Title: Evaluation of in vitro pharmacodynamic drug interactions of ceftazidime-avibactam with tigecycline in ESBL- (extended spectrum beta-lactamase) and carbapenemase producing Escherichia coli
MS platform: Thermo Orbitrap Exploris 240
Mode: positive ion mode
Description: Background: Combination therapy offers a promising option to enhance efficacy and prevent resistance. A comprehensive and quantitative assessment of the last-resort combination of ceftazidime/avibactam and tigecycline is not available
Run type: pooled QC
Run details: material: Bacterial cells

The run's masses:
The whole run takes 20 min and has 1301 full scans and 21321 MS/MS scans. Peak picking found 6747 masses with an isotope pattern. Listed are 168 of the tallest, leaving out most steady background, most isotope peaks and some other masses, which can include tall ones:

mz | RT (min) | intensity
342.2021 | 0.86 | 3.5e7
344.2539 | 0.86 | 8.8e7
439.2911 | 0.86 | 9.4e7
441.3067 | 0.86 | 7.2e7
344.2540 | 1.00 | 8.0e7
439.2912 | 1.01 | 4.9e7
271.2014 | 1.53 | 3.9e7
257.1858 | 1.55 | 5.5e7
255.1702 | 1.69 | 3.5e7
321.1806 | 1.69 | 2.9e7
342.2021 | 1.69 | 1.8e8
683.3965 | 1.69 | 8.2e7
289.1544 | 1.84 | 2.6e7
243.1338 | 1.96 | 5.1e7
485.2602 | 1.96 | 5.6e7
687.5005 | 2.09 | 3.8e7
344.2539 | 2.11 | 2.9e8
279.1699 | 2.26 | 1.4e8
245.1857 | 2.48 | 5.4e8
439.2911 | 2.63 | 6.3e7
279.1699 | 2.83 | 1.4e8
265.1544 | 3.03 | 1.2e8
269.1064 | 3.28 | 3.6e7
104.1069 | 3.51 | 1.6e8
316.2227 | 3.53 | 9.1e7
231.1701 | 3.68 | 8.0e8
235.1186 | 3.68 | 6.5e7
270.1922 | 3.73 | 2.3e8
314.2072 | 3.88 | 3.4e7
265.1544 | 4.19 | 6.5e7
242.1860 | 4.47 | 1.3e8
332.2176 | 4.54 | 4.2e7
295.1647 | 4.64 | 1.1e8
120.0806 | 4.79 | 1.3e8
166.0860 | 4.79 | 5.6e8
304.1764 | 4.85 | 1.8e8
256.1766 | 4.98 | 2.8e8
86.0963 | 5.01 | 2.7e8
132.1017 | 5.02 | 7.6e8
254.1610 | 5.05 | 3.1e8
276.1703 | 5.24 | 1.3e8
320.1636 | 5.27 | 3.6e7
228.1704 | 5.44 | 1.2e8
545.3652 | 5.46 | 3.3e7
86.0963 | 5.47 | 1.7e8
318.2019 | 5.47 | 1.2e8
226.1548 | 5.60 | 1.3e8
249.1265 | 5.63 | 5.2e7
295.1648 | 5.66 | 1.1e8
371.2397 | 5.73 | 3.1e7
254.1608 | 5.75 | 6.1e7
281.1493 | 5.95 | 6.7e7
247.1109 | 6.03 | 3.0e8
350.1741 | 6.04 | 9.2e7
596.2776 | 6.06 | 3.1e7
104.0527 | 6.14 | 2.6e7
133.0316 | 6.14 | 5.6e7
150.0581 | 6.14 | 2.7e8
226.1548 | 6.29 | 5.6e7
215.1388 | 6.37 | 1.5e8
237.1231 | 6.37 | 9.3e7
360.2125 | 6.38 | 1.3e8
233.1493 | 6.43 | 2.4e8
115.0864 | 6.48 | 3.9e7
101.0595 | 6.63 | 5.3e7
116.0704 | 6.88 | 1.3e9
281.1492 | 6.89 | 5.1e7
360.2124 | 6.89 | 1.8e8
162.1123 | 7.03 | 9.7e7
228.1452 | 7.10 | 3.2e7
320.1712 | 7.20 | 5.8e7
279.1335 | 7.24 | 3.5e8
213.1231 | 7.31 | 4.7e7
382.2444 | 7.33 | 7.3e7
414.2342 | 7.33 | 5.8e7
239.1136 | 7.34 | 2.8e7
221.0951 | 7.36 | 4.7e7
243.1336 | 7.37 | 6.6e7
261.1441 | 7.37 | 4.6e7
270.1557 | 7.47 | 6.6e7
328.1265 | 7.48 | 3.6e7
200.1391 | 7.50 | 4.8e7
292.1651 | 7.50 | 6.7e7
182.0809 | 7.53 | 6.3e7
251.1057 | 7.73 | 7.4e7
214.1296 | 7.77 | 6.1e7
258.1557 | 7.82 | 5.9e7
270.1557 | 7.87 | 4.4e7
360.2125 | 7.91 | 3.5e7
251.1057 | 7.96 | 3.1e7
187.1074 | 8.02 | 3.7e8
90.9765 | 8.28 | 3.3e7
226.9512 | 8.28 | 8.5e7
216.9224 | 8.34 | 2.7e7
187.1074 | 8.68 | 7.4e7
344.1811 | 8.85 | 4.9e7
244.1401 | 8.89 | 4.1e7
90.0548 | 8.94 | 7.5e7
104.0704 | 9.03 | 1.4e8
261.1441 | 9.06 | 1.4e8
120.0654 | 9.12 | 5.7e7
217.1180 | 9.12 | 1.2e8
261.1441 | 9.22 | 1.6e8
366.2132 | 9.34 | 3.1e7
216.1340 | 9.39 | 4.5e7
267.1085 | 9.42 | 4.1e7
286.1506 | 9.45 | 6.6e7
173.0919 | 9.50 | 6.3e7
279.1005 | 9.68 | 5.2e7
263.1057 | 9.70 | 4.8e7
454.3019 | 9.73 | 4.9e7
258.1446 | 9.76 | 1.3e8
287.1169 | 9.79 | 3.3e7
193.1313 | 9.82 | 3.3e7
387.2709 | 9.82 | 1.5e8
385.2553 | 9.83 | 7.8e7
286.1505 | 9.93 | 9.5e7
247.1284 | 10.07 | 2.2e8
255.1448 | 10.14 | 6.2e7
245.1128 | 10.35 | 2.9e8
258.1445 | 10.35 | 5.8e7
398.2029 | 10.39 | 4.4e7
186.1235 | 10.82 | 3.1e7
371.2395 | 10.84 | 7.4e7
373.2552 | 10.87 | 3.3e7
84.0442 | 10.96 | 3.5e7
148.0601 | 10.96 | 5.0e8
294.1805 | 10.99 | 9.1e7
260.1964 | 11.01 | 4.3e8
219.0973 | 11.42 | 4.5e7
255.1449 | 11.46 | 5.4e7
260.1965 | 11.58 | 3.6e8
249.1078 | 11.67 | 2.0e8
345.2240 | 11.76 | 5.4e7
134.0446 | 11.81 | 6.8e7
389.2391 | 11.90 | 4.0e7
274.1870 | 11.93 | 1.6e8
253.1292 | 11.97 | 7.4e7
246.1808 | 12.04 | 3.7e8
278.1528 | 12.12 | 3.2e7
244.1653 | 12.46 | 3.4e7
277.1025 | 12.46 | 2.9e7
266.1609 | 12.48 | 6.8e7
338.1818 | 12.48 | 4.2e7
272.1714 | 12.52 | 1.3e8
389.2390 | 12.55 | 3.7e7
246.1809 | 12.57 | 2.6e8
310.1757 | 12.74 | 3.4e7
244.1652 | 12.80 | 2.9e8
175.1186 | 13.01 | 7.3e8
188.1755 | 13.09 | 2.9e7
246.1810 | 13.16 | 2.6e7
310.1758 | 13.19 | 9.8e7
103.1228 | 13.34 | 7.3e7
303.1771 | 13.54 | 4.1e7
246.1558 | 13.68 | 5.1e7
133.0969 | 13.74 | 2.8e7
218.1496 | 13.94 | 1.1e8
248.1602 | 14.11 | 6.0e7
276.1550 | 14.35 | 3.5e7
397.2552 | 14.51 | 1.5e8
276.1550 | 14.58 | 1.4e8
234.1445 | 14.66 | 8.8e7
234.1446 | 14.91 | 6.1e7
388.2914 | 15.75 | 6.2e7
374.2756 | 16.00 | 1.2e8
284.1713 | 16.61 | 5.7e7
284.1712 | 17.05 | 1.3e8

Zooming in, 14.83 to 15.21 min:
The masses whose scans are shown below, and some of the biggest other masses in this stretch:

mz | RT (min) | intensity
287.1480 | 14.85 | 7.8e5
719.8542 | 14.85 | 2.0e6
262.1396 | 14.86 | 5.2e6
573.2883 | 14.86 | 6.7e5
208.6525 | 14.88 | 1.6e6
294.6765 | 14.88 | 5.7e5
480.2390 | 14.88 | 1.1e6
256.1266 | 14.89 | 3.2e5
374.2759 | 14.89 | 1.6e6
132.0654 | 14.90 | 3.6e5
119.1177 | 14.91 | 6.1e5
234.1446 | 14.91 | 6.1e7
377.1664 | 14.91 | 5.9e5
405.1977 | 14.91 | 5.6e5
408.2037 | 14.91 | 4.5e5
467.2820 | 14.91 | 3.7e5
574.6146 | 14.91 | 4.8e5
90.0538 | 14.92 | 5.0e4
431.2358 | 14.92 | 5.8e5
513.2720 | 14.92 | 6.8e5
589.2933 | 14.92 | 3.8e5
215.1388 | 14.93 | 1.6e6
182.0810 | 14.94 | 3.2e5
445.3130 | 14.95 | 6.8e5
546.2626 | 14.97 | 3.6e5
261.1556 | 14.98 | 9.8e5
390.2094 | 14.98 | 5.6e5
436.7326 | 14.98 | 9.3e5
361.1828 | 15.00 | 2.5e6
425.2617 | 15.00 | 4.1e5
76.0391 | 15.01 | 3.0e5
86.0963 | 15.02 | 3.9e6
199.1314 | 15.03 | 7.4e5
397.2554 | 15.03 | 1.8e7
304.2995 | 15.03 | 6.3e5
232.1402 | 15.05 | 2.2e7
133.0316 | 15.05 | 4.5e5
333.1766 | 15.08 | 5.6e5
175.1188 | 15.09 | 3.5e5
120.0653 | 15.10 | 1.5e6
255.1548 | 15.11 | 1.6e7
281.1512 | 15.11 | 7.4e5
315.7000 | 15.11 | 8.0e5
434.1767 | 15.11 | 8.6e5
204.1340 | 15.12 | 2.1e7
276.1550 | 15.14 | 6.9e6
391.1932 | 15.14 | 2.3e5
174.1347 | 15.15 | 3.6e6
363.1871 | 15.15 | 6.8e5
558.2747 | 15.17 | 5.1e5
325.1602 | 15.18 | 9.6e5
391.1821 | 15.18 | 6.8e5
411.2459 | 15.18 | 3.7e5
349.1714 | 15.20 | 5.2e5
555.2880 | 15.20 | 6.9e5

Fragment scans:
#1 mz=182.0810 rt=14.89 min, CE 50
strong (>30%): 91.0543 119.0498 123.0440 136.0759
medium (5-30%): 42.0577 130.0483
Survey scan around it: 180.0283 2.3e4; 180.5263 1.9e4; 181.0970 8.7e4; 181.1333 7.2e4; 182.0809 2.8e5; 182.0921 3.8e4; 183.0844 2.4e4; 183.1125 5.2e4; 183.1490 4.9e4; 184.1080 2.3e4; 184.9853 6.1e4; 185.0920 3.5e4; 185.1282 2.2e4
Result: [M+H]+ of C9H11NO3, probably Tyrosine, NC(Cc1ccc(O)cc1)C(=O)O. Likely class: Carboxylic acids and derivatives.
Chance of each structure for C9H11NO3 [M+H]+: Tyrosine, NC(Cc1ccc(O)cc1)C(=O)O: 89%; something else: 11%
Annotated peaks: 136.0759 C8H10NO+ tyrosine immonium; 123.0440 C7H7O2+ (C2H5NO lost); 119.0498 C8H7O+ (CH5NO2 lost); 91.0543 C7H7+ benzyl/tropylium

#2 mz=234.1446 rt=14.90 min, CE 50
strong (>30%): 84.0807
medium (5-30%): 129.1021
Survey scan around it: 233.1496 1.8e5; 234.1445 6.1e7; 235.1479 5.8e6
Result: Likely Seryl-lysine, NCCCCC(NC(=O)C(N)CO)C(=O)O or a close isomer (C9H19N3O4, [M+H]+). Likely class: Carboxylic acids and derivatives.
Annotated peaks: 129.1021 C6H13N2O+; 84.0807 C5H10N+

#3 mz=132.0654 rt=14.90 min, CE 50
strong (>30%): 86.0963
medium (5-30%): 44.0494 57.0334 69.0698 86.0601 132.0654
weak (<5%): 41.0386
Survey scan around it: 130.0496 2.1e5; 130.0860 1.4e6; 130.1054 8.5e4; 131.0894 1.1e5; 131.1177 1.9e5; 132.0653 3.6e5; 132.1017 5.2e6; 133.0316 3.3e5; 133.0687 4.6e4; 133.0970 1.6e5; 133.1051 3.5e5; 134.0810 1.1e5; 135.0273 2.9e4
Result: Ion formula C5H10NO3+; adduct and structure open. Much of the strong signal is not assigned to this ion. The spectrum may be mixed.

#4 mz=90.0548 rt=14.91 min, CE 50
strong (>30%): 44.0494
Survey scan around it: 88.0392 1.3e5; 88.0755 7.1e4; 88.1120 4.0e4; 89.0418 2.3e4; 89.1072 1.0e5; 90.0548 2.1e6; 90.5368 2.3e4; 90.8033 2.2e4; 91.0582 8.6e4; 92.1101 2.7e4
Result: Likely formula C3H7NO2 ([M+H]+, ion C3H8NO2+).
Chance of each structure for C3H7NO2 [M+H]+: Alanine, CC(N)C(=O)O: 34%; beta-Alanine, NCCC(=O)O: 3%; something else: 63%
Annotated peaks: 44.0494 C2H6N+ (CH2O2 lost)

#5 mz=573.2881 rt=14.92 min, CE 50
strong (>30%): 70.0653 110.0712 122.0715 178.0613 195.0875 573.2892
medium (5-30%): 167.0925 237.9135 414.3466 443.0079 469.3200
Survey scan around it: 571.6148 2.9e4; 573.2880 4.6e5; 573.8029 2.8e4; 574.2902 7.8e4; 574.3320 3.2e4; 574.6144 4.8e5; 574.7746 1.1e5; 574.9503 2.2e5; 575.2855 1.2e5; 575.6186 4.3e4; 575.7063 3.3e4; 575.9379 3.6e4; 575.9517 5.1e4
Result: Likely formula C25H36N10O6 ([M+H]+, ion C25H37N10O6+). Likely class: Polypeptides.
Chance of each structure for C25H36N10O6 [M+H]+: NCC(=O)NC(Cc1cnc[nH]1)C(=O)NC(CCCN=C(N)N)C(=O)NCC(=O)NC(Cc1ccccc1)C(=O)O: 15%; N=C(N)NCCCC(NC(=O)CNC(=O)C(Cc1cnc[nH]1)NC(=O)CN)C(=O)NC(Cc1ccccc1)C(=O)O (in silico): 4%; something else: 81%
Annotated peaks: 573.2892 precursor; 195.0875 C8H11N4O2+; 178.0613 C8H8N3O2+; 167.0925 C7H11N4O+; 122.0715 C6H8N3+; 110.0712 C5H8N3+; 70.0653 C4H8N+

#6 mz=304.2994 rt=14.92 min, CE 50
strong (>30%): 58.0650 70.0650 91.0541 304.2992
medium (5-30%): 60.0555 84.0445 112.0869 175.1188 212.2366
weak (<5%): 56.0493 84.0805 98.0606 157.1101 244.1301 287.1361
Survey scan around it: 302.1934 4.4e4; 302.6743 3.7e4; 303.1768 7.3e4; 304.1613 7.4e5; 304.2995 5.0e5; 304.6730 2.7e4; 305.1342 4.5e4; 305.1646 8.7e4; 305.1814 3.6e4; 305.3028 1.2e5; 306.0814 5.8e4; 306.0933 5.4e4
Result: Tentatively Benzododecinium, CCCCCCCCCCCC[N+](C)(C)Cc1ccccc1 or a related isomer (C21H38N, [M]+). This spectrum alone may not be enough to confirm it. The spectrum may be mixed.
Annotated peaks: 304.2992 precursor; 212.2366 C14H30N+ (C7H8 lost); 91.0541 C7H7+; 84.0805 C5H10N+; 70.0650 C4H8N+; 58.0650 C3H8N+

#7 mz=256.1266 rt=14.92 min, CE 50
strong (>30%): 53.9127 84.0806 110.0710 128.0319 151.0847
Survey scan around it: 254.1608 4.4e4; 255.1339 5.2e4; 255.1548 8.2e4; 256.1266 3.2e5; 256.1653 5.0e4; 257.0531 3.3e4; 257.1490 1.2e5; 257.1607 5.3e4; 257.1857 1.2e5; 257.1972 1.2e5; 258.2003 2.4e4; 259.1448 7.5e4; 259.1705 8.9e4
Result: Appears at about the same time as scan 2, and the two masses fit one molecule, C9H19N3O4, as [M+H]+ there and [M+Na]+ here. The ion is then C9H19N3NaO4+.
Annotated peaks: 151.0847 C6H12N2NaO+; 128.0319 C3H7NNaO3+; 110.0710 C5H8N3+; 84.0806 C5H10N+

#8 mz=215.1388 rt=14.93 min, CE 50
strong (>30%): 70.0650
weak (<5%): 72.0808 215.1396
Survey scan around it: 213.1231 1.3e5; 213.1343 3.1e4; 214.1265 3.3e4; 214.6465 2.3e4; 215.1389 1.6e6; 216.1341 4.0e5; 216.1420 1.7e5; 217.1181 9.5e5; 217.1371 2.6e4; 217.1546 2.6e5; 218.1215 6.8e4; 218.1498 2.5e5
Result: Likely H-Pro-Val-OH, CC(C)C(NC(=O)C1CCCN1)C(=O)O or a close isomer (C10H18N2O3, [M+H]+). Likely class: Carboxylic acids and derivatives.
Annotated peaks: 215.1396 precursor; 70.0650 C4H8N+

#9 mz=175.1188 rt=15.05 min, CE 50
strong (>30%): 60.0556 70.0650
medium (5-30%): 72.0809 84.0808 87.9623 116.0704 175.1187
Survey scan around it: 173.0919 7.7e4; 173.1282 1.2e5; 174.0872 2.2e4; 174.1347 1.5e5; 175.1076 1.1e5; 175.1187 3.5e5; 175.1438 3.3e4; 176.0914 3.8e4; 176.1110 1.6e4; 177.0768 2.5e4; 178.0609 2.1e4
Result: [M+H]+ of C6H14N4O2, probably Arginine, NC(N)=NCCCC(N)C(=O)O. Likely class: Carboxylic acids and derivatives.
Chance of each structure for C6H14N4O2 [M+H]+: Arginine, NC(N)=NCCCC(N)C(=O)O: 80%; something else: 20%
Annotated peaks: 175.1187 precursor; 116.0704 C5H10NO2+ (piece *CCCC(N)C(=O)O); 84.0808 C5H10N+ (CH5N3O2 lost); 72.0809 C4H10N+; 70.0650 C4H8N+

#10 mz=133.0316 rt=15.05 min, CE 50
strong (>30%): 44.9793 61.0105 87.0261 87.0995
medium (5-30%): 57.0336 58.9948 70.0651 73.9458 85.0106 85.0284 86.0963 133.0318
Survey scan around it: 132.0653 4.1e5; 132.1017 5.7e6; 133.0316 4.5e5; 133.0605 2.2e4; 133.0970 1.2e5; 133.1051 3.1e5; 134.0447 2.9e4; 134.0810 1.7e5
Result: Losses from the precursor: CH2O2 to 87.0261. Fragments with one fitting formula: 85.0284 C4H5O2+, 57.0336 C3H5O+. No formula scored well. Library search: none. The spectrum may be mixed.

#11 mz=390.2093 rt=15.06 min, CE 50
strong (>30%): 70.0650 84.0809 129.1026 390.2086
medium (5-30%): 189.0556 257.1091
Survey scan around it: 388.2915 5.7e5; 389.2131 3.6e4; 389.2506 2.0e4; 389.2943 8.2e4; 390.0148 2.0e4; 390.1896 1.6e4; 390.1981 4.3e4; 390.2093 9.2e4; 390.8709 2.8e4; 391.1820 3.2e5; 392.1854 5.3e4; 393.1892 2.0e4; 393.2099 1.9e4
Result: Likely formula C14H27N7O6 ([M+H]+, ion C14H28N7O6+). A better scan would help confirm this.
Annotated peaks: 390.2086 precursor; 129.1026 C6H13N2O+; 84.0809 C5H10N+; 70.0650 C4H8N+

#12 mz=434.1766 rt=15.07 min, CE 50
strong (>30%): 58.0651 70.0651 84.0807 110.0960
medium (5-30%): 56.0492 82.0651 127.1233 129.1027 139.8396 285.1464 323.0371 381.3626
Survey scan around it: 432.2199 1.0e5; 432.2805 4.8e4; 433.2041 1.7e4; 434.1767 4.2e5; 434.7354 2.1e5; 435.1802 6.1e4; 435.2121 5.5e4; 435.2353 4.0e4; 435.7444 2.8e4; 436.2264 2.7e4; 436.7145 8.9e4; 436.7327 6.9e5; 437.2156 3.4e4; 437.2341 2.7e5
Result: Best formula C17H27N3O10 as [M+H]+; not identified further.
Annotated peaks: 285.1464 C16H19N3O2+•; 129.1027 C6H13N2O+; 127.1233 C7H15N2+; 110.0960 C7H12N+; 84.0807 C5H10N+; 82.0651 C5H8N+; 70.0651 C4H8N+; 58.0651 C3H8N+; 56.0492 C3H6N+

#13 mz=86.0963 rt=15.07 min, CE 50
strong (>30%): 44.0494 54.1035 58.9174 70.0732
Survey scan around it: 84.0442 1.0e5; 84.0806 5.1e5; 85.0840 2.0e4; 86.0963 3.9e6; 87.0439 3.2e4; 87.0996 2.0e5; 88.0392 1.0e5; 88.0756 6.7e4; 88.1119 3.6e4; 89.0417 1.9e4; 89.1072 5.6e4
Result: Ion formula C5H12N+; adduct and structure open. Much of the strong signal is not assigned to this ion.

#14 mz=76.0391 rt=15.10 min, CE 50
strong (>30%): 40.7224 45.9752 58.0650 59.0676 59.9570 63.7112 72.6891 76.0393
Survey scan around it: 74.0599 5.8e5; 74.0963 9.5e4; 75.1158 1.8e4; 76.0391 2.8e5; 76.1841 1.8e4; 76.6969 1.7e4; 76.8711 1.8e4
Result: Best ion formula, uncertain: C2H6NO2+. Much of the strong signal is not assigned to this ion.

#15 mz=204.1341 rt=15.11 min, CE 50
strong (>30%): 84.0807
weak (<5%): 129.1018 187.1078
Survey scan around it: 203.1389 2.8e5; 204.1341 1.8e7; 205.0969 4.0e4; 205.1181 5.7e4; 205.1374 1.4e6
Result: Tentatively lysylglycine, NCCCCC(N)C(=O)NCC(=O)O or a related isomer (C8H17N3O3, [M+H]+). Likely class: Carboxylic acids and derivatives.
Annotated peaks: 187.1078 C8H15N2O3+ (NH3 lost); 84.0807 C5H10N+

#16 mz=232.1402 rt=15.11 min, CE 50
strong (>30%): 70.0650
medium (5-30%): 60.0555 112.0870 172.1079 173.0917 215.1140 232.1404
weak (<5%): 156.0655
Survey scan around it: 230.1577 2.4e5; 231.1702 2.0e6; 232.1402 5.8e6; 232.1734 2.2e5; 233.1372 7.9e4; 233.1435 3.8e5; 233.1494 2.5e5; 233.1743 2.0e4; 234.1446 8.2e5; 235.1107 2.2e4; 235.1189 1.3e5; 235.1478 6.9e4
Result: Tentatively Arginylglycine, N=C(N)NCCCC(N)C(=O)NCC(=O)O or a related isomer (C8H17N5O3, [M+H]+). Likely class: Carboxylic acids and derivatives.
Annotated peaks: 232.1404 precursor; 215.1140 C8H15N4O3+ (NH3 lost); 173.0917 C7H13N2O3+ (CH5N3 lost); 172.1079 C7H14N3O2+ (CH4N2O lost); 112.0870 C5H10N3+; 70.0650 C4H8N+

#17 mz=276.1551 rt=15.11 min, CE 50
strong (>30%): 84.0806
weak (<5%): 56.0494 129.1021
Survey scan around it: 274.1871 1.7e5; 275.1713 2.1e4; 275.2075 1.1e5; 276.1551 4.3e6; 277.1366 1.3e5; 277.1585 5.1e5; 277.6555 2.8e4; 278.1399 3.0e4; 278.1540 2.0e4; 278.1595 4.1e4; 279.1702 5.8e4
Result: Tentatively lysylglutamic acid, NCCCCC(N)C(=O)NC(CCC(=O)O)C(=O)O or a related isomer (C11H21N3O5, [M+H]+). Likely class: Carboxylic acids and derivatives.
Annotated peaks: 129.1021 C6H13N2O+; 84.0806 C5H10N+

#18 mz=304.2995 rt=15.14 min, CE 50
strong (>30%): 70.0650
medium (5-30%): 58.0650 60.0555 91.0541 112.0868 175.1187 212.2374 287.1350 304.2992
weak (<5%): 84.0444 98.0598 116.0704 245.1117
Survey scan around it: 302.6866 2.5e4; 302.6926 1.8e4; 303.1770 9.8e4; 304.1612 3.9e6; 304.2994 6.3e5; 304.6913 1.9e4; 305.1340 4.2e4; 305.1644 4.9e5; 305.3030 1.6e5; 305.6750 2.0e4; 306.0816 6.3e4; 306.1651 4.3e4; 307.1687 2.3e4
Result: Tentatively Benzododecinium, CCCCCCCCCCCC[N+](C)(C)Cc1ccccc1 or a related isomer (C21H38N, [M]+). The spectrum may be mixed.
Annotated peaks: 304.2992 precursor; 212.2374 C14H30N+ (C7H8 lost); 91.0541 C7H7+; 70.0650 C4H8N+; 58.0650 C3H8N+

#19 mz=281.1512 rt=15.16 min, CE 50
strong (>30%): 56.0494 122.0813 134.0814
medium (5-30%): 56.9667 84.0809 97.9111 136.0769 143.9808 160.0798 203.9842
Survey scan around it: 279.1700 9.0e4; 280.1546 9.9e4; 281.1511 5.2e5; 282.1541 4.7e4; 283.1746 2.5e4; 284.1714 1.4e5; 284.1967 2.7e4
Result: Fragments with one fitting formula: 134.0814 C5H12NO3+, 122.0813 C4H12NO3+, 84.0809 C5H10N+, 56.0494 C3H6N+. Commonly read as 84.0809 (lysine or pipecolate immonium), though other structures fit. No formula scored well. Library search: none.

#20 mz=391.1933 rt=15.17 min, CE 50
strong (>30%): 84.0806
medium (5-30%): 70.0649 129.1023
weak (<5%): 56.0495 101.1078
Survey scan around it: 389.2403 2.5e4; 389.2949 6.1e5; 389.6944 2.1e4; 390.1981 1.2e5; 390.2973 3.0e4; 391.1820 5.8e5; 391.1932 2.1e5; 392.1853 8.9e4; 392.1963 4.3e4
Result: Best ion formula, uncertain: C14H27N6O7+. The spectrum may be mixed.
Annotated peaks: 129.1023 C6H13N2O+; 84.0806 C5H10N+; 70.0649 C4H8N+

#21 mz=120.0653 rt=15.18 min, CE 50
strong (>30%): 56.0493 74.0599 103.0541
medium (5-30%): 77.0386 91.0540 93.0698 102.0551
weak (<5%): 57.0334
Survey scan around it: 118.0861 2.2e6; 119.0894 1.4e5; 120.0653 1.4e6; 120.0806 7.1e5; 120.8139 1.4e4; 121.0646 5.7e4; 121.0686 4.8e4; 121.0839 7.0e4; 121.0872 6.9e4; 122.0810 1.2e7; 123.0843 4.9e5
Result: Ion formula C4H10NO3+; adduct and structure open. Likely class: Carboxylic acids and derivatives.
Annotated peaks: 102.0551 C4H8NO2+ (H2O lost); 74.0599 C3H8NO+ (CH2O2 lost); 57.0334 C3H5O+ (CH5NO2 lost); 56.0493 C3H6N+ (CH2O2 + H2O lost)

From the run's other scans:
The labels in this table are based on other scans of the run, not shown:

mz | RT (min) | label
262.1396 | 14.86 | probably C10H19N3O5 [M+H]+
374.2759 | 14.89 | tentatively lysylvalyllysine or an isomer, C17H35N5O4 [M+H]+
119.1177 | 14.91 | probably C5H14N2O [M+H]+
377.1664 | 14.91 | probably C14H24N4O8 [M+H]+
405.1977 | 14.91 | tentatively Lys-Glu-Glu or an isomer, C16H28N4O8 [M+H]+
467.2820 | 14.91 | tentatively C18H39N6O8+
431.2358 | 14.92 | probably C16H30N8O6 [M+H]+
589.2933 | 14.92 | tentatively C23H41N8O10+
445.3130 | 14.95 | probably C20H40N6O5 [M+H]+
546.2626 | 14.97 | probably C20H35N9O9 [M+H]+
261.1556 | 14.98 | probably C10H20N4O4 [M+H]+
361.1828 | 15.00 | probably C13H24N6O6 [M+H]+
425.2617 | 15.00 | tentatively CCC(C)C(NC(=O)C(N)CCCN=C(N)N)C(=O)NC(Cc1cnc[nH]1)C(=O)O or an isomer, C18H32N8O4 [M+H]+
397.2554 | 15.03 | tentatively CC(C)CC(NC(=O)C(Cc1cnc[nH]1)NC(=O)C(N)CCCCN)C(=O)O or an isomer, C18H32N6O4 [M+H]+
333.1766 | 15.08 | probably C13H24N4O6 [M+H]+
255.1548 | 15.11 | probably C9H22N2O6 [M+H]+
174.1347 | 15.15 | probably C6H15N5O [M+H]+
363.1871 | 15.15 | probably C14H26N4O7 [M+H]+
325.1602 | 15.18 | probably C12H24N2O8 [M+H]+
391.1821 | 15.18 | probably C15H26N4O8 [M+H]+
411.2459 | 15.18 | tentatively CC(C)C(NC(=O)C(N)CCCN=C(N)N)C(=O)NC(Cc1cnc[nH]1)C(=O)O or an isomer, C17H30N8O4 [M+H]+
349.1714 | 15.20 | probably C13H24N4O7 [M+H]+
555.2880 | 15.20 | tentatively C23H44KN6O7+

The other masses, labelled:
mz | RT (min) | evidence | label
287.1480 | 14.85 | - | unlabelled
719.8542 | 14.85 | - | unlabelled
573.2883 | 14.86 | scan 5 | probably C25H36N10O6 [M+H]+
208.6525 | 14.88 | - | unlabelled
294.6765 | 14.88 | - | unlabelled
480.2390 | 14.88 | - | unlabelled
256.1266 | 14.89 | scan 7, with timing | probably [M+Na]+ of the molecule that gives 234.1446 (likely Seryl-lysine or an isomer)
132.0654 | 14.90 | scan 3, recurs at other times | probably C5H10NO3+ (the spectrum may be mixed) (perhaps background, or a peak's tail)
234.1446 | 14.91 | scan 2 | likely Seryl-lysine or an isomer, C9H19N3O4 [M+H]+
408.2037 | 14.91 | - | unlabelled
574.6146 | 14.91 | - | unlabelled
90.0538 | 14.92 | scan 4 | probably C3H7NO2 [M+H]+
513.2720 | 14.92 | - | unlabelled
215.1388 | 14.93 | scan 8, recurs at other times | likely H-Pro-Val-OH or an isomer, C10H18N2O3 [M+H]+ (perhaps background, or a peak's tail)
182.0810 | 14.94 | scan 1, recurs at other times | likely Tyrosine, C9H11NO3 [M+H]+ (perhaps background, or a peak's tail)
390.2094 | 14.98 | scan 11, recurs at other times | probably C14H27N7O6 [M+H]+ (perhaps background, or a peak's tail)
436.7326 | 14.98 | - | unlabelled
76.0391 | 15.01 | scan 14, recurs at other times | tentatively C2H6NO2+ (the spectrum may be mixed) (perhaps background, or a peak's tail)
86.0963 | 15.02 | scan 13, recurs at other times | probably C5H12N+ (the spectrum may be mixed) (perhaps background, or a peak's tail)
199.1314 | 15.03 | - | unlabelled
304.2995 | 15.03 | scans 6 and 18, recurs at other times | tentatively Benzododecinium or an isomer, C21H38N [M]+ (the spectrum may be mixed), usually a lab contaminant (perhaps background, or a peak's tail)
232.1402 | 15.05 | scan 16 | tentatively Arginylglycine or an isomer, C8H17N5O3 [M+H]+
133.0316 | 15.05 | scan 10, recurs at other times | unlabelled (perhaps background, or a peak's tail)
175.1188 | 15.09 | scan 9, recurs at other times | likely Arginine, C6H14N4O2 [M+H]+ (perhaps background, or a peak's tail)
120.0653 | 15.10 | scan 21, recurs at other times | C4H10NO3+ (perhaps background, or a peak's tail)
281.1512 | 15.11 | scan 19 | unlabelled
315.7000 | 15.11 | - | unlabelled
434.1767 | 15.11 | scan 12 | probably C17H27N3O10 [M+H]+
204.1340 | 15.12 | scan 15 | tentatively lysylglycine or an isomer, C8H17N3O3 [M+H]+
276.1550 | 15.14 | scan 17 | tentatively lysylglutamic acid or an isomer, C11H21N3O5 [M+H]+
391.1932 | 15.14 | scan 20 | tentatively C14H27N6O7+ (the spectrum may be mixed)
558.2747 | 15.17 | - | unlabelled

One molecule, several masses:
- At 14.91 min, 2 masses probably come from one molecule, likely Seryl-lysine or an isomer (C9H19N3O4): 234.1446 [M+H]+ and 256.1266 [M+Na]+.